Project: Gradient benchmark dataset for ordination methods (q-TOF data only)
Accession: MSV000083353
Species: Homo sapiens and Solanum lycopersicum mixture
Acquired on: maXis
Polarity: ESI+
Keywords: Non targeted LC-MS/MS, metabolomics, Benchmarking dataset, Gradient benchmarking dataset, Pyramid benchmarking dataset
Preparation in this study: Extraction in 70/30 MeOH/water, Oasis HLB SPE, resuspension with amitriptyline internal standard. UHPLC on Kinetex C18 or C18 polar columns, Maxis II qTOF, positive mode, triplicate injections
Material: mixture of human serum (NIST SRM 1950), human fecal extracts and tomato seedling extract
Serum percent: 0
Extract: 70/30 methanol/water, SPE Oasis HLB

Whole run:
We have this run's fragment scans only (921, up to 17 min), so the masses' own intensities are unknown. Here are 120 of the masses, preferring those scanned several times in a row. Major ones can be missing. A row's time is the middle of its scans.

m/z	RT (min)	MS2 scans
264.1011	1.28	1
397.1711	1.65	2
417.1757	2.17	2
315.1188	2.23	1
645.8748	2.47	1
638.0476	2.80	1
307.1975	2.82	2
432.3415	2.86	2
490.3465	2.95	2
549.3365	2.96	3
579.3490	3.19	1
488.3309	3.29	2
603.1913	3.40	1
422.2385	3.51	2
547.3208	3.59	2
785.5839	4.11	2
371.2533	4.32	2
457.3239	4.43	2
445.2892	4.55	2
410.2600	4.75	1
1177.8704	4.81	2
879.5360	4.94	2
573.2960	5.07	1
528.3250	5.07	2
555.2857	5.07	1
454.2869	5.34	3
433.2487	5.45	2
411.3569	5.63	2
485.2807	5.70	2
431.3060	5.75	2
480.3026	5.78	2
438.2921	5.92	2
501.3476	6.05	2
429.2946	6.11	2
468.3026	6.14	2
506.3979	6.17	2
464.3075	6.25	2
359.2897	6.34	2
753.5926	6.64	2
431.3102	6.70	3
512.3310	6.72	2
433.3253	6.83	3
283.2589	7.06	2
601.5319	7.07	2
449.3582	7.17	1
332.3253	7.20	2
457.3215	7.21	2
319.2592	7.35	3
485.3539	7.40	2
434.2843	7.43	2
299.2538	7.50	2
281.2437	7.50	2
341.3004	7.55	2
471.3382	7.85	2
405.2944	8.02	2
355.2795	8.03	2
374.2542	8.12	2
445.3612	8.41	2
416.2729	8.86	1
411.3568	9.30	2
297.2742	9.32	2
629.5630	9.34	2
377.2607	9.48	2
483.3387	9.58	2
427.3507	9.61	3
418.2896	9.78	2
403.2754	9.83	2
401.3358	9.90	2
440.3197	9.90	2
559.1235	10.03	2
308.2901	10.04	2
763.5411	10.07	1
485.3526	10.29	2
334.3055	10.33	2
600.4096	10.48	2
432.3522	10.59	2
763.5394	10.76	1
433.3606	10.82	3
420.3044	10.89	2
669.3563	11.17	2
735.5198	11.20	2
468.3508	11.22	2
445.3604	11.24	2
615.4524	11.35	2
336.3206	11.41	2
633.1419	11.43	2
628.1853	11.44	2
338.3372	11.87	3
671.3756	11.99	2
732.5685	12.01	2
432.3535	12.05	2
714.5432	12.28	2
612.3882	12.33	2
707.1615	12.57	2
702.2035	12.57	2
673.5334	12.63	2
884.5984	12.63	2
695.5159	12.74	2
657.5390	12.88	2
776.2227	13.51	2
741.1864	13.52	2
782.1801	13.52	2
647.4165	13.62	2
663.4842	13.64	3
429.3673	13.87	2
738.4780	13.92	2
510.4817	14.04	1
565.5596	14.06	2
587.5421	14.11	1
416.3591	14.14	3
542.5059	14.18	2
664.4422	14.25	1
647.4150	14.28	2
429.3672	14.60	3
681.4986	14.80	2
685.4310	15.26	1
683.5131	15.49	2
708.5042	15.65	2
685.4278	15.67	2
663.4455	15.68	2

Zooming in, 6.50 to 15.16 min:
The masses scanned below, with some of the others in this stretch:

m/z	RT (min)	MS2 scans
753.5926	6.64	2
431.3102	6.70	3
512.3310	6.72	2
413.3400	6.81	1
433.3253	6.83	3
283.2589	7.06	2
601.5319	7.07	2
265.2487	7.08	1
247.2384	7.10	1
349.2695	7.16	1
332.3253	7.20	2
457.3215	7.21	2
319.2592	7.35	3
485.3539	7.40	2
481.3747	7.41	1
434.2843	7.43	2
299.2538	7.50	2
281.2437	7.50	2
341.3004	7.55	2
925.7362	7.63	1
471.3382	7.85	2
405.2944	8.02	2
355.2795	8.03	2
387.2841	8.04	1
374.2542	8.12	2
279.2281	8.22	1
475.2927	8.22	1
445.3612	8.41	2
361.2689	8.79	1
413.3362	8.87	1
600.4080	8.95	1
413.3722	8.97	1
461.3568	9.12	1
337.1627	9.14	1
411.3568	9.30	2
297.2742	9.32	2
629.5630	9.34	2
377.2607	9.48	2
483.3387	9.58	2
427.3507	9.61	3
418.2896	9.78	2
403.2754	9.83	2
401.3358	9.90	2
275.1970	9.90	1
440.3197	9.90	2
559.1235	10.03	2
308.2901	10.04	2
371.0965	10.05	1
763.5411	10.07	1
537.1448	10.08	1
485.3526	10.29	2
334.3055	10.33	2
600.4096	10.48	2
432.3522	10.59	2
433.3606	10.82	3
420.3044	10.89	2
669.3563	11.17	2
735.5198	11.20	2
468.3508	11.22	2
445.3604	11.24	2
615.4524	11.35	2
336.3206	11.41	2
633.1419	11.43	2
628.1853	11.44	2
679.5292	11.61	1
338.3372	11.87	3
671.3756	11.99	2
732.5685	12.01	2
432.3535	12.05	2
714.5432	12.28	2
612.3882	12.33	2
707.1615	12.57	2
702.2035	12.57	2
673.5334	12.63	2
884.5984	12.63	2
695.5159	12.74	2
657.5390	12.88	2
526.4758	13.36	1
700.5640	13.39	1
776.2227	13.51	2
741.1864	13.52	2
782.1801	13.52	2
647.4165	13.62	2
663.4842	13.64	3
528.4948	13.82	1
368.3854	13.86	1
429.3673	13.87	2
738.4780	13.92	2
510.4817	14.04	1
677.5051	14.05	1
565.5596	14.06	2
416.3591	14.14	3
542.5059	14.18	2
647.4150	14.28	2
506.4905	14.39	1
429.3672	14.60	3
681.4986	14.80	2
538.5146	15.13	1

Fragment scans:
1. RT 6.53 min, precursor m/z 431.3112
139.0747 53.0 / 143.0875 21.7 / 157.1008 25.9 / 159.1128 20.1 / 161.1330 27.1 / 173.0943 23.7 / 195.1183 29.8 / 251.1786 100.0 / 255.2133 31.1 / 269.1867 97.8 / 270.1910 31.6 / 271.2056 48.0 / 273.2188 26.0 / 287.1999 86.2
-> Tentative composition C27H43O4+. This scan alone may not settle the call. Estimated probability 0.89.
Peak assignments: 287.1999 = C19H27O2+; 273.2188 = C19H29O+; 271.2056 = C19H27O+; 269.1867 = C19H25O+; 255.2133 = C19H27+; 195.1183 = C15H15+; 173.0943 = C12H13O+; 161.1330 = C12H17+; 157.1008 = C12H13+; 139.0747 = C8H11O2+

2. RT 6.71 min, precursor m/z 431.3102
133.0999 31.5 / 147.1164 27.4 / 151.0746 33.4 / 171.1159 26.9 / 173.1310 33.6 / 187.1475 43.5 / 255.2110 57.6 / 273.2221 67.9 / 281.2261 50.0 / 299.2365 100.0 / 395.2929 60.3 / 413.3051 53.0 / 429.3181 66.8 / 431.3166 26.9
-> Tentatively Hecogenin, CC1CCC2(OC1)OC1CC3C4CCC5CC(O)CCC5(C)C4CC(=O)C3(C)C1C2C or a related isomer (C27H42O4, [M+H]+). Estimated probability 0.70.
Ranked candidates for C27H42O4 [M+H]+: Hecogenin, CC1CCC2(OC1)OC1CC3C4CCC5CC(O)CCC5(C)C4CC(=O)C3(C)C1C2C, p=0.31; CC1CCC2(OC1)OC1CC3C4CCC5CCCCC5(C)C4CC(=O)C3(C)C1C2CO, p=0.20; CC1=C(CCC(C)CO)OC2CC3C4CCC5CC(O)CCC5(C)C4CC(=O)C3(C)C12, p=0.08; CC1CCC2(OC1)OC1C(O)C3C4CCC5CCCCC5(C)C4CC(=O)C3(C)C1C2C, p=0.05; CC1CCC2(OC1)OC1CC3C4CCC5CC(O)CCC5(C)C4C(=O)CC3(C)C1C2C, p=0.04; other, p=0.32
Peak assignments: 431.3166 = precursor; 413.3051 = C27H41O3+ loss of H2O; 395.2929 = C27H39O2+ loss of 2 H2O; 299.2365 = C21H31O+; 281.2261 = C21H29+; 273.2221 = C19H29O+; 255.2110 = C19H27+; 187.1475 = C14H19+; 173.1310 = C13H17+; 171.1159 = C13H15+; 151.0746 = C9H11O2+; 147.1164 = C11H15+; 133.0999 = C10H13+

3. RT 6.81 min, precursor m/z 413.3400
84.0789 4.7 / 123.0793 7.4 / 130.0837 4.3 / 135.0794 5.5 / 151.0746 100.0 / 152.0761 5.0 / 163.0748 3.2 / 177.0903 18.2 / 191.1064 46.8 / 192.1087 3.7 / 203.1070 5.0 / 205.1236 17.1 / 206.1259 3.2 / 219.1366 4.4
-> Ion C28H45O2+, likely [M+H]+ of C28H44O2; structure open. Estimated probability 0.71. Likely class: Prenol lipids. This scan alone may not settle the call.
Ranked candidates for C28H44O2 [M+H]+: CC(C)=CCCC(C)CCCC(C)=CCCC1(C)CCc2cc(O)c(C)c(C)c2O1, p=0.33; CC(=CCCC1(C)CCc2c(C)c(O)cc(C)c2O1)CCC=C(C)CCCC(C)C, p=0.17; other, p=0.50
Peak assignments: 219.1366 = C14H19O2+; 205.1236 = C13H17O2+; 203.1070 = C13H15O2+; 191.1064 = C12H15O2+; 177.0903 = C11H13O2+; 151.0746 = C9H11O2+; 135.0794 = C9H11O+; 123.0793 = C8H11O+

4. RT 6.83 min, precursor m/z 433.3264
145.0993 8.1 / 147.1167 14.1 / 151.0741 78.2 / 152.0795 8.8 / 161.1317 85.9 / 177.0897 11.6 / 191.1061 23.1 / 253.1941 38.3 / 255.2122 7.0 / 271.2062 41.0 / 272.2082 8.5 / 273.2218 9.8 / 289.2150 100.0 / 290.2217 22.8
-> [M+H]+ of C27H44O4; probably Chlorogenin, CC1CCC2(OC1)OC1CC3C4CC(O)C5CC(O)CCC5(C)C4CCC3(C)C1C2C or a near isomer. Estimated probability 0.85. Likely class: Prenol lipids.
Peak assignments: 289.2150 = C19H29O2+; 273.2218 = C19H29O+; 271.2062 = C19H27O+; 255.2122 = C19H27+; 191.1061 = C12H15O2+; 177.0897 = C11H13O2+; 161.1317 = C12H17+; 151.0741 = C9H11O2+; 147.1167 = C11H15+; 145.0993 = C11H13+

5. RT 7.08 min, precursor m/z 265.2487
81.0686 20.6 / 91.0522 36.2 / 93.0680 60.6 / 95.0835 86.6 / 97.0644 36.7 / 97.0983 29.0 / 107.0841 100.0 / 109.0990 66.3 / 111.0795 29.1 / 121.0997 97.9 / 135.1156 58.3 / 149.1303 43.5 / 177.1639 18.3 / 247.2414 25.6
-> Tentative composition C16H34NaO+. This ion alone may not settle the call. Estimated probability 0.79.

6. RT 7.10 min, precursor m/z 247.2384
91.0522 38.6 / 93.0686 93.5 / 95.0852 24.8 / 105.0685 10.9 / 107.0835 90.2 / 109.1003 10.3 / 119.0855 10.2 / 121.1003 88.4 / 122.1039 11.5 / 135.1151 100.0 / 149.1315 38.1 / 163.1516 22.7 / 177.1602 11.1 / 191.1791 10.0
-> Tentative composition C16H32Na+. Estimated probability 0.82.

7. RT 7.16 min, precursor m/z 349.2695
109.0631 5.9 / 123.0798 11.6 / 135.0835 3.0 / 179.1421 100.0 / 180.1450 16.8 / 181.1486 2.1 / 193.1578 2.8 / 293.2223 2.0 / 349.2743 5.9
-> Tentatively 12,15-Epoxy-13,14-dimethyleicosa-10,12,14-trienoic acid, CCCCCc1oc(C=CCCCCCCCCC(=O)O)c(C)c1C or a related isomer (C22H36O3, [M+H]+). Estimated probability 0.51.
Ranked candidates for C22H36O3 [M+H]+: 12,15-Epoxy-13,14-dimethyleicosa-10,12,14-trienoic acid, CCCCCc1oc(C=CCCCCCCCCC(=O)O)c(C)c1C, p=0.31; 10-(4-octylfuran-3-yl)dec-8-enoic acid, CCCCCCCCc1cocc1CC=CCCCCCCC(=O)O, p=0.04; other, p=0.65
Peak assignments: 349.2743 = precursor; 179.1421 = C12H19O+; 123.0798 = C8H11O+; 109.0631 = C7H9O+

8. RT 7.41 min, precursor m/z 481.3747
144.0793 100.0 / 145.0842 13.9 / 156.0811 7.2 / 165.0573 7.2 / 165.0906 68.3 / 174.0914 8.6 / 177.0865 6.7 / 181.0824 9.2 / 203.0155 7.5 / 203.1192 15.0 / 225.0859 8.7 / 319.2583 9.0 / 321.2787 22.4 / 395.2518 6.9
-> Tentative composition C31H49N2O2+. This scan alone may not settle the call. Estimated probability 0.67.
Peak assignments: 321.2787 = C21H37O2+; 203.1192 = C12H15N2O+; 174.0914 = C11H12NO+; 165.0906 = C10H13O2+; 156.0811 = C11H10N+; 144.0793 = C10H10N+

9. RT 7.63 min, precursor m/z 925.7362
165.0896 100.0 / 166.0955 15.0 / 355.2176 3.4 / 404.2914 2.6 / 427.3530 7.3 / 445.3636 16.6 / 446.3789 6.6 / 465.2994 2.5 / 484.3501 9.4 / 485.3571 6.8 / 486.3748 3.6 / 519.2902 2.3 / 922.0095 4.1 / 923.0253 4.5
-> Tentative composition C58H101O8+. Estimated probability 0.80. Likely class: Prenol lipids.
Ranked candidates for C29H50O4 [2M+H]+: Cc1c(C)c2c(c(C)c1O)CCC(C)(CCCC(C)CCCC(C)(O)CCCC(C)(C)O)O2, p=0.24; CC1=C(C)C(=O)C(CCC(C)(O)CCCC(C)CCCC(C)CCCC(C)CO)=C(C)C1=O, p=0.10; CC1=C(C)C(=O)C(CCC(C)(O)CCCC(C)CCCC(C)CCCC(C)(C)O)=C(C)C1=O, p=0.05; Cc1c(C)c2c(c(C)c1O)CCC(C)(CCCC(C)CC(O)CC(C)CCCC(C)(C)O)O2, p=0.04; other, p=0.57
Peak assignments: 485.3571 = C31H49O4+; 445.3636 = C29H49O3+; 427.3530 = C29H47O2+; 165.0896 = C10H13O2+

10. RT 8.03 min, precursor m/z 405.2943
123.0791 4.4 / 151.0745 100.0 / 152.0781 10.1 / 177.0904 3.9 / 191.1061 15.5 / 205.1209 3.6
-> Tentatively 11'-Carboxy-gamma-chromanol, Cc1c(O)cc2c(c1C)OC(C)(CCCC(C)CCCC(C)CCC(=O)O)CC2 or a related isomer (C25H40O4, [M+H]+). Estimated probability 0.52. Likely class: Prenol lipids.
Ranked candidates for C25H40O4 [M+H]+: 11'-Carboxy-gamma-chromanol, Cc1c(O)cc2c(c1C)OC(C)(CCCC(C)CCCC(C)CCC(=O)O)CC2, p=0.41; other, p=0.59
Peak assignments: 191.1061 = C12H15O2+; 151.0745 = C9H11O2+; 123.0791 = C8H11O+

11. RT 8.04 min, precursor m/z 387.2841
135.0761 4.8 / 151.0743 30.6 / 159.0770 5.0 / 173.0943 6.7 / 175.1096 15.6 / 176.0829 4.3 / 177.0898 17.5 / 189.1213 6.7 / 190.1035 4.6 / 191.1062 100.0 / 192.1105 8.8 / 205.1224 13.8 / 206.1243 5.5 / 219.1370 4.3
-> Tentative composition C25H39O3+. Estimated probability 0.74.
Peak assignments: 219.1370 = C14H19O2+; 205.1224 = C13H17O2+; 191.1062 = C12H15O2+; 177.0898 = C11H13O2+; 175.1096 = C12H15O+; 173.0943 = C12H13O+; 151.0743 = C9H11O2+

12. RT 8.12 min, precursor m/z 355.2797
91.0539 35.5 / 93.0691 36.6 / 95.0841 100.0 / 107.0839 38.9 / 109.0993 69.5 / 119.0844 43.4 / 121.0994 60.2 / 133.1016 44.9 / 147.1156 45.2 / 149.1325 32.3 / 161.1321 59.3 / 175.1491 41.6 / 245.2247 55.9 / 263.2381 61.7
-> Ion C21H39O4+, likely [M+H]+ of C21H38O4; structure open. Estimated probability 0.93.
Peak assignments: 263.2381 = C18H31O+ loss of C3H8O3; 245.2247 = C18H29+; 175.1491 = C13H19+; 161.1321 = C12H17+; 149.1325 = C11H17+; 147.1156 = C11H15+; 133.1016 = C10H13+; 121.0994 = C9H13+; 119.0844 = C9H11+; 109.0993 = C8H13+; 107.0839 = C8H11+; 95.0841 = C7H11+; 93.0691 = C7H9+; 91.0539 = C7H7+

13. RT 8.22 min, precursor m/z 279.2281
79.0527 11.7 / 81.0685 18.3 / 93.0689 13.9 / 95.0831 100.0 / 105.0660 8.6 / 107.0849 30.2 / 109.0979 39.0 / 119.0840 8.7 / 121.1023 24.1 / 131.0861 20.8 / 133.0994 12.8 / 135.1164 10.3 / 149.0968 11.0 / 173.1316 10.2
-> Tentative composition C18H31O2+. Estimated probability 0.80.
Peak assignments: 149.0968 = C10H13O+; 135.1164 = C10H15+; 133.0994 = C10H13+; 131.0861 = C10H11+; 121.1023 = C9H13+; 119.0840 = C9H11+; 107.0849 = C8H11+; 93.0689 = C7H9+; 81.0685 = C6H9+; 79.0527 = C6H7+

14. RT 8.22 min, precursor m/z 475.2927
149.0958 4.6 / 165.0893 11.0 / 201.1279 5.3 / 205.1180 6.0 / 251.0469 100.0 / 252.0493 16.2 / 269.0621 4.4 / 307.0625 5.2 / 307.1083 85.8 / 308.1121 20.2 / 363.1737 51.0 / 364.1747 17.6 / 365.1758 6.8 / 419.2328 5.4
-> Ion C28H44O4P+, likely [M+H]+ of C28H43O4P; structure open. Estimated probability 0.87. Likely class: Organic phosphoric acids and derivatives.
Peak assignments: 419.2328 = C24H36O4P+ loss of C4H8; 363.1737 = C20H28O4P+; 307.1083 = C16H20O4P+; 201.1279 = C14H17O+; 149.0958 = C10H13O+

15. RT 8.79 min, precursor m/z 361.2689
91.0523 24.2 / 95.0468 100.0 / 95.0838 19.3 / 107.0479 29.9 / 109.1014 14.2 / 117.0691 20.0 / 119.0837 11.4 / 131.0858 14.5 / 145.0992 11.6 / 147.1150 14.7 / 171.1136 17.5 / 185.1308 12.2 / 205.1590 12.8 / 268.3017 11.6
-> Ion formula C23H37O3+; adduct and structure open. Estimated probability 0.99.
Peak assignments: 205.1590 = C14H21O+; 185.1308 = C14H17+; 147.1150 = C11H15+; 145.0992 = C11H13+; 131.0858 = C10H11+; 119.0837 = C9H11+; 117.0691 = C9H9+; 109.1014 = C8H13+; 107.0479 = C7H7O+; 95.0838 = C7H11+; 91.0523 = C7H7+

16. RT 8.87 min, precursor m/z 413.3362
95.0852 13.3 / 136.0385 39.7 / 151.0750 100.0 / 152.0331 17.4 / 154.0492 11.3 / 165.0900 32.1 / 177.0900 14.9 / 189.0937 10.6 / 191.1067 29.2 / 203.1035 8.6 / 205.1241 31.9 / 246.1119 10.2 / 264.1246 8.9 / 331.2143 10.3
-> Tentative composition C28H45O2+. Estimated probability 0.51.
Ranked candidates for C28H44O2 [M+H]+: CC(C)=CCCC(C)CCCC(C)=CCCC1(C)CCc2cc(O)c(C)c(C)c2O1, p=0.36; CC(=CCCC1(C)CCc2c(C)c(O)cc(C)c2O1)CCC=C(C)CCCC(C)C, p=0.09; other, p=0.55
Peak assignments: 205.1241 = C13H17O2+; 191.1067 = C12H15O2+; 177.0900 = C11H13O2+; 165.0900 = C10H13O2+; 151.0750 = C9H11O2+; 95.0852 = C7H11+

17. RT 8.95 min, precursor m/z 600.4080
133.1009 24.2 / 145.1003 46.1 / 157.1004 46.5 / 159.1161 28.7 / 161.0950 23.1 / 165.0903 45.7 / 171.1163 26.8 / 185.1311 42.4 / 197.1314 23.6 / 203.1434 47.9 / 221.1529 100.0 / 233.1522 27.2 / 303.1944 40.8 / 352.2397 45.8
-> Tentatively the lipid LPC 24:4 (C32H58NO7P, [M+H]+). This scan alone may not settle the call. Estimated probability 0.60.
Peak assignments: 303.1944 = C19H27O3+; 233.1522 = C15H21O2+; 221.1529 = C14H21O2+; 203.1434 = C14H19O+; 185.1311 = C14H17+; 171.1163 = C13H15+; 165.0903 = C10H13O2+; 161.0950 = C11H13O+; 159.1161 = C12H15+; 157.1004 = C12H13+; 145.1003 = C11H13+; 133.1009 = C10H13+

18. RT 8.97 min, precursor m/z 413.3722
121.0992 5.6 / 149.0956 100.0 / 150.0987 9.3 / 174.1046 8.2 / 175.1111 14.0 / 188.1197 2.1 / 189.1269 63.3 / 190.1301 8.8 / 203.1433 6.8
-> [M+H-H2O]+ of C29H50O2; probably alpha-Tocopherol, Cc1c(C)c2c(c(C)c1O)CCC(C)(CCCC(C)CCCC(C)CCCC(C)C)O2 or a near isomer. Estimated probability 0.78.
Ranked candidates: alpha-Tocopherol, Cc1c(C)c2c(c(C)c1O)CCC(C)(CCCC(C)CCCC(C)CCCC(C)C)O2 as [M+H-H2O]+, p=0.31; 2,5,7,8-tetramethyl-2-(4,8,12-trimethyltridecyl)chromene, Cc1cc(C)c2c(c1C)OC(C)(CCCC(C)CCCC(C)CCCC(C)C)C=C2 as [M+H]+ (in silico), p=0.04; 2-hexadecyl-2,5,7,8-tetramethyl-3,4-dihydrochromen-6-ol, CCCCCCCCCCCCCCCCC1(C)CCc2c(C)c(O)c(C)c(C)c2O1 as [M+H-H2O]+, p=0.03; Cc1cc(C)c2c(c1C)OC(C)(CCCC(C)CCCC(C)CCCC(C)C)C(O)C2 as [M+H-H2O]+, p=0.03; Cc1c(C)c2c(c(C)c1O)CC(C)(CCCC(C)CCCC(C)CCCC(C)C)OC2 as [M+H-H2O]+, p=0.03; other, p=0.56
Peak assignments: 203.1433 = C14H19O+; 189.1269 = C13H17O+; 175.1111 = C12H15O+; 149.0956 = C10H13O+; 121.0992 = C9H13+

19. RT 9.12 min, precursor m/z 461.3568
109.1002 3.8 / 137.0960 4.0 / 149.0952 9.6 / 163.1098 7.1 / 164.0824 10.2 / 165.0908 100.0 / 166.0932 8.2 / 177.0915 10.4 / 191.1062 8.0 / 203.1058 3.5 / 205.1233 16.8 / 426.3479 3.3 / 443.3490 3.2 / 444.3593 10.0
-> Ion C29H49O4+, likely [M+H]+ of C29H48O4; structure open. Estimated probability 0.80.
Peak assignments: 205.1233 = C13H17O2+; 191.1062 = C12H15O2+; 177.0915 = C11H13O2+; 165.0908 = C10H13O2+; 163.1098 = C11H15O+; 149.0952 = C10H13O+

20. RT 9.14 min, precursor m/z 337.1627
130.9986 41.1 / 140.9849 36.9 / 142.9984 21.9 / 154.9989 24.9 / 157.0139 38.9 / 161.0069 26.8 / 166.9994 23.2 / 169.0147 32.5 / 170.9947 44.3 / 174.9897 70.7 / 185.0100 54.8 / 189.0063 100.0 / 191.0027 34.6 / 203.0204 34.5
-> Likely metal adduct ion. Estimated probability 0.71.

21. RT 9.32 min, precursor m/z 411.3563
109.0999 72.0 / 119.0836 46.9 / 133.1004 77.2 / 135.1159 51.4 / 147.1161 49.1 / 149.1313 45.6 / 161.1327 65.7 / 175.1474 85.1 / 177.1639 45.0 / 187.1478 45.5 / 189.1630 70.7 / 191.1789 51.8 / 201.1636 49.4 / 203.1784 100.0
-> Ion C29H47O+, likely [M+H]+ of C29H46O; structure open. Estimated probability 0.83.
Ranked candidates for C29H46O [M+H]+: CC1(C)CCC2CCC3(C)C(=CCC4C5(C)CCC(=O)C(C)(C)C5CCC43C)C2C1, p=0.16; CC1CCC2(C)CCC3(C)C(=CCC4C5(C)CCC(=O)C(C)C5CCC43C)C2C1C, p=0.03; other, p=0.81
Peak assignments: 203.1784 = C15H23+; 201.1636 = C15H21+; 191.1789 = C14H23+; 189.1630 = C14H21+; 187.1478 = C14H19+; 177.1639 = C13H21+; 175.1474 = C13H19+; 161.1327 = C12H17+; 149.1313 = C11H17+; 147.1161 = C11H15+; 135.1159 = C10H15+; 133.1004 = C10H13+; 119.0836 = C9H11+; 109.0999 = C8H13+

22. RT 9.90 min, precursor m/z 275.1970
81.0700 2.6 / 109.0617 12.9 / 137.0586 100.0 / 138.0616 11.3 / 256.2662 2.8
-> Ion C18H27O2+, likely [M+H]+ of C18H26O2; structure open. Estimated probability 0.79.
Peak assignments: 137.0586 = C8H9O2+

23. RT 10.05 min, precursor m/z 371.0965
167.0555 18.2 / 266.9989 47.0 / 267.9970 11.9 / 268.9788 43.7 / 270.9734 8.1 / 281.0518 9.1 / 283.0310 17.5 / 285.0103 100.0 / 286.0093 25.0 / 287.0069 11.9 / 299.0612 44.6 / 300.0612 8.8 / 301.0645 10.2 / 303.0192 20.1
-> Likely siloxane background ion. Estimated probability 0.95.

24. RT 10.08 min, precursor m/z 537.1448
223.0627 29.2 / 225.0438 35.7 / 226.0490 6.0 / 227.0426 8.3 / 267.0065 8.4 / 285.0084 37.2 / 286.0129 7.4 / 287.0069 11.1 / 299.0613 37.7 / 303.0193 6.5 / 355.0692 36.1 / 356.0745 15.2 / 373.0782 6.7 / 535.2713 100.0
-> Likely siloxane background ion. Estimated probability 0.95.

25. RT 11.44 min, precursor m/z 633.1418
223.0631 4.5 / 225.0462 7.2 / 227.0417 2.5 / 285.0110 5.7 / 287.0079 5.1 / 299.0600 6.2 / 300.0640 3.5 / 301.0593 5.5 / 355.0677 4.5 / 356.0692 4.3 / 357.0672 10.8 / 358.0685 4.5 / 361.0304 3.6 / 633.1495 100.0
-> Ion C27H30NaO16+, likely [M+Na]+ of C27H30O16; structure open. This ion alone may not settle the call. Estimated probability 0.70.
Peak assignments: 633.1495 = precursor; 361.0304 = C18H10NaO7+; 285.0110 = C7H9O12+; 227.0417 = C6H11O9+

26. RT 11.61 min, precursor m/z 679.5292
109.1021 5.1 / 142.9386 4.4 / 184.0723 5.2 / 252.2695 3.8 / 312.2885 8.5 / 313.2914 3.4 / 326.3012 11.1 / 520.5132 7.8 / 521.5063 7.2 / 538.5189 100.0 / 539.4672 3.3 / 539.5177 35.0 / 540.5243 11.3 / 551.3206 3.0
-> Likely inorganic or metal-containing ion. Estimated probability 0.80.

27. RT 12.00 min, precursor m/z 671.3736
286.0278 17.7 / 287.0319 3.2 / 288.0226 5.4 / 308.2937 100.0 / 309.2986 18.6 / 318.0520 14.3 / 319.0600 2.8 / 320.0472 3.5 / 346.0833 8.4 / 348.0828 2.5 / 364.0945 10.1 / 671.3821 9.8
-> Tentative composition C38H56ClN2O6+. Estimated probability 0.57.
Ranked candidates for C38H55ClN2O6 [M+H]+: CCCCCCCCC=CCCCCCCCC(=O)NCCOCc1nc(C)c(C(=O)OC)c(-c2ccccc2Cl)c1C(=O)OCC (in silico), p=0.21; other, p=0.79
Peak assignments: 671.3821 = precursor; 308.2937 = C20H38NO+

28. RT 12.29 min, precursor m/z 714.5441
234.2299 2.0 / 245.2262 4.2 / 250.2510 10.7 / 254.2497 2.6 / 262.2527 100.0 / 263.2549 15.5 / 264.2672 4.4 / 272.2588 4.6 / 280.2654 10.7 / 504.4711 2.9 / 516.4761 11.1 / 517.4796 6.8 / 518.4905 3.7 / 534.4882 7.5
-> Ion C40H76NO9+, likely [M+H]+ of C40H75NO9; structure open. Estimated probability 0.98. Likely class: Sphingolipids.
Peak assignments: 534.4882 = C34H64NO3+; 516.4761 = C34H62NO2+; 280.2654 = C18H34NO+; 272.2588 = C16H34NO2+; 264.2672 = C18H34N+; 262.2527 = C18H32N+; 250.2510 = C17H32N+; 245.2262 = C18H29+

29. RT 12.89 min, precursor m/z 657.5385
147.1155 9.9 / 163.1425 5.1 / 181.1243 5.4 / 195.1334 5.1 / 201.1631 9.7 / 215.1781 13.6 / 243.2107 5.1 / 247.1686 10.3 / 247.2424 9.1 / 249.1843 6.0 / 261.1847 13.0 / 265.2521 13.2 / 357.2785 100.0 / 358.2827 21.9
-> Ion C42H73O5+, likely [M+H]+ of C42H72O5; structure open. Estimated probability 0.82. Likely class: Steroids and steroid derivatives.
Peak assignments: 357.2785 = C24H37O2+; 265.2521 = C18H33O+; 261.1847 = C17H25O2+; 249.1843 = C16H25O2+; 247.2424 = C18H31+; 247.1686 = C16H23O2+; 243.2107 = C18H27+; 215.1781 = C16H23+; 201.1631 = C15H21+; 181.1243 = C11H17O2+; 147.1155 = C11H15+

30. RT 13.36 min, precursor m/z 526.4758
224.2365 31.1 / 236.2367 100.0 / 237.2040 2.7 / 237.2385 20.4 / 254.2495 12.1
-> Tentative composition C32H64NO4+. Estimated probability 0.82.
Peak assignments: 254.2495 = C16H32NO+; 236.2367 = C16H30N+; 224.2365 = C15H30N+

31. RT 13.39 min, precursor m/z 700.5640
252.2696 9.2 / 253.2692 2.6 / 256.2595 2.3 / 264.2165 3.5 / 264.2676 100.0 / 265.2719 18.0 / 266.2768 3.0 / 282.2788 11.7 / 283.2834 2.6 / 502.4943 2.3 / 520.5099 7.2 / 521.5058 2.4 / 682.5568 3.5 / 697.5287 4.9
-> Tentatively the lipid HexCer 34:1;O2 (C40H77NO8, [M+H]+). Estimated probability 0.55.
Peak assignments: 520.5099 = C34H66NO2+; 282.2788 = C18H36NO+; 264.2676 = C18H34N+; 252.2696 = C17H34N+

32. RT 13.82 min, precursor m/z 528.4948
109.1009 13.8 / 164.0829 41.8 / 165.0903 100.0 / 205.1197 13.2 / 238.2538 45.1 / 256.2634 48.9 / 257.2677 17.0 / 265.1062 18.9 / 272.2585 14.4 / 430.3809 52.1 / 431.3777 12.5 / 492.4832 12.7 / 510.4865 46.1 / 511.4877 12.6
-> Tentatively the lipid Cer 32:0;O3 (C32H65NO4, [M+H]+). Estimated probability 0.60.
Peak assignments: 510.4865 = C32H64NO3+ loss of H2O; 272.2585 = C16H34NO2+; 256.2634 = C16H34NO+; 238.2538 = C16H32N+; 165.0903 = C10H13O2+; 109.1009 = C8H13+

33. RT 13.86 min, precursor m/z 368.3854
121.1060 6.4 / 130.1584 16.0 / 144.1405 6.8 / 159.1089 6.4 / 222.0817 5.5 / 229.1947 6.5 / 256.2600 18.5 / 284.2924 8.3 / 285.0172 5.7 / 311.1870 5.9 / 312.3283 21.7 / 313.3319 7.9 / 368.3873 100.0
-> Tentative composition C24H50NO+.

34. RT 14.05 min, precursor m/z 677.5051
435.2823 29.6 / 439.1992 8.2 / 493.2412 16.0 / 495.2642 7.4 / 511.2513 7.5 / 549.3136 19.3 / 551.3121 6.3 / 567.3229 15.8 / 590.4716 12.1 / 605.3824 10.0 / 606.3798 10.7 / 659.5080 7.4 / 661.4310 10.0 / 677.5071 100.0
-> Ion formula C37H70N2NaO7+; adduct and structure open. This scan alone may not settle the call.

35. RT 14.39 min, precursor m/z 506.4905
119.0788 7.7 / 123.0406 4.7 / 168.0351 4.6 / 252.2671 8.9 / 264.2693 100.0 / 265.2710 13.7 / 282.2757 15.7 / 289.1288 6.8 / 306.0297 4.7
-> Tentatively the lipid Cer 33:1;O2 (C33H65NO3, [M+H-H2O]+). Estimated probability 0.56.
Peak assignments: 282.2757 = C18H36NO+; 264.2693 = C18H34N+; 252.2671 = C17H34N+

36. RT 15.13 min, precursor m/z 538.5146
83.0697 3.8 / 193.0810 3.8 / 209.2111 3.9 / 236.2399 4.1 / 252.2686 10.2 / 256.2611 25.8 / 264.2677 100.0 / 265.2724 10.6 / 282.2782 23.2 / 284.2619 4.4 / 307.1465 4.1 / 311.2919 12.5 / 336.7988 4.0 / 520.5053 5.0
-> Likely the lipid Cer 34:1;O2 (C34H67NO3, [M+H]+). Estimated probability 0.82.
Peak assignments: 520.5053 = C34H66NO2+ loss of H2O; 311.2919 = C20H39O2+; 282.2782 = C18H36NO+; 264.2677 = C18H34N+; 256.2611 = C16H34NO+; 252.2686 = C17H34N+; 236.2399 = C16H30N+

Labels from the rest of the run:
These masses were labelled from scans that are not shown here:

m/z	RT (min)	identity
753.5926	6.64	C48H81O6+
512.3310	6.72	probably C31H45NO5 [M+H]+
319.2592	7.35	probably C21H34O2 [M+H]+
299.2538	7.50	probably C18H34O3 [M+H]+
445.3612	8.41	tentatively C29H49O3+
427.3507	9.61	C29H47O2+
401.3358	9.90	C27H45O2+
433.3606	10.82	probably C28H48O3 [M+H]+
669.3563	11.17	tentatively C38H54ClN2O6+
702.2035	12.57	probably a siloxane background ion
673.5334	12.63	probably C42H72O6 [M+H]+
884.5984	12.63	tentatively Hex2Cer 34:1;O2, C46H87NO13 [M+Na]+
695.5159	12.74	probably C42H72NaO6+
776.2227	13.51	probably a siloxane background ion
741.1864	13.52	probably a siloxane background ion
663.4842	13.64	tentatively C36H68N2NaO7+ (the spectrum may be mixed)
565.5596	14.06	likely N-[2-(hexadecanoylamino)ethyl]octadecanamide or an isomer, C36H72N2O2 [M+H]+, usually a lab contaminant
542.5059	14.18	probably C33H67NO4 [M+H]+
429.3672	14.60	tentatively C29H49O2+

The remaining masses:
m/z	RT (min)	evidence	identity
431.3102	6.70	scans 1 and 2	tentatively Hecogenin or an isomer, C27H42O4 [M+H]+
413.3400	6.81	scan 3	probably C28H44O2 [M+H]+
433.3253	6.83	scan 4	likely Chlorogenin or an isomer, C27H44O4 [M+H]+
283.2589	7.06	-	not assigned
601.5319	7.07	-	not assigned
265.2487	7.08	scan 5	tentatively C16H34NaO+
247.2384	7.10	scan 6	tentatively C16H32Na+
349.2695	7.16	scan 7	tentatively 12,15-Epoxy-13,14-dimethyleicosa-10,12,14-trienoic acid or an isomer, C22H36O3 [M+H]+
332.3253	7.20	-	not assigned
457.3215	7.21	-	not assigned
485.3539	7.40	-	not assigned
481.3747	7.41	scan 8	tentatively C31H49N2O2+
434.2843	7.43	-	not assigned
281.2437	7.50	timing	probably [M+H-H2O]+ of the molecule that gives 299.2538 (C18H34O3)
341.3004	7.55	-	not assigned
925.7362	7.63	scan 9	tentatively C58H101O8+
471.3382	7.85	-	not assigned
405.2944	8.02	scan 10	tentatively 11'-Carboxy-gamma-chromanol or an isomer, C25H40O4 [M+H]+
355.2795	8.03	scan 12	probably C21H38O4 [M+H]+
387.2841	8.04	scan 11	tentatively C25H39O3+
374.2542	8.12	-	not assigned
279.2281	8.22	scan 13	tentatively C18H31O2+
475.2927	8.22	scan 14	probably C28H43O4P [M+H]+
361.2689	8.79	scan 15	C23H37O3+
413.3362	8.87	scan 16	tentatively C28H45O2+
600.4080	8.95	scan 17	tentatively LPC 24:4, C32H58NO7P [M+H]+
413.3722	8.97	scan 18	likely alpha-Tocopherol or an isomer, C29H50O2 [M+H-H2O]+
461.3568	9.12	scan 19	probably C29H48O4 [M+H]+
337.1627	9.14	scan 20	probably a metal adduct ion
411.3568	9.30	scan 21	probably C29H46O [M+H]+
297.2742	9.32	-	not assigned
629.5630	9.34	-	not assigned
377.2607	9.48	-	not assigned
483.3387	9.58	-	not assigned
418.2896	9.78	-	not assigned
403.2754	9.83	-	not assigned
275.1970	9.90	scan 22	probably C18H26O2 [M+H]+
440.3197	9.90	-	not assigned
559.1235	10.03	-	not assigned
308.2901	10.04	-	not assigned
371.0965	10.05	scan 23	probably a siloxane background ion
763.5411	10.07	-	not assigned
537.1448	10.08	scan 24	probably a siloxane background ion
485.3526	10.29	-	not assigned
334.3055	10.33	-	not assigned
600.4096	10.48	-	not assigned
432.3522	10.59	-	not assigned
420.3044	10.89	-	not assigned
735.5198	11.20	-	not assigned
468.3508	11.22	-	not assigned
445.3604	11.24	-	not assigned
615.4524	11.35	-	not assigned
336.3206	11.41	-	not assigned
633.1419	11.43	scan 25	probably C27H30O16 [M+Na]+
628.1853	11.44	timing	probably [M+NH4]+ of the molecule that gives 633.1419 (C27H30O16)
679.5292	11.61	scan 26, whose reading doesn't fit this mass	not assigned
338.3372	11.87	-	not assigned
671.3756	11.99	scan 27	tentatively C38H56ClN2O6+
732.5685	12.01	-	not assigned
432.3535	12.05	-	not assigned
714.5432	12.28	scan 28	probably C40H75NO9 [M+H]+
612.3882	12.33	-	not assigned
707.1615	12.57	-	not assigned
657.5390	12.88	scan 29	probably C42H72O5 [M+H]+
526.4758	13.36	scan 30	tentatively C32H64NO4+
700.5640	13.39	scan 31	tentatively HexCer 34:1;O2, C40H77NO8 [M+H]+
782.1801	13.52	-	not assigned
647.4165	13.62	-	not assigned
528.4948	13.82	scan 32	tentatively Cer 32:0;O3, C32H65NO4 [M+H]+
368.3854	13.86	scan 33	tentatively C24H50NO+
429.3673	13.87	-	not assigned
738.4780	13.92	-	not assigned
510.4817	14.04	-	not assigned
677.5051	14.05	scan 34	probably C37H70N2NaO7+
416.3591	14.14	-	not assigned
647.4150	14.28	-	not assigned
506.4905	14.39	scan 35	tentatively Cer 33:1;O2, C33H65NO3 [M+H-H2O]+
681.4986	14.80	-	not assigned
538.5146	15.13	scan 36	likely Cer 34:1;O2, C34H67NO3 [M+H]+

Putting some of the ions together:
- At 7.50 min, 2 masses probably come from one molecule, C18H34O3: 299.2538 [M+H]+ and 281.2437 [M+H-H2O]+.
- At 11.43 min, 2 masses probably come from one molecule, C27H30O16: 633.1419 [M+Na]+ and 628.1853 [M+NH4]+.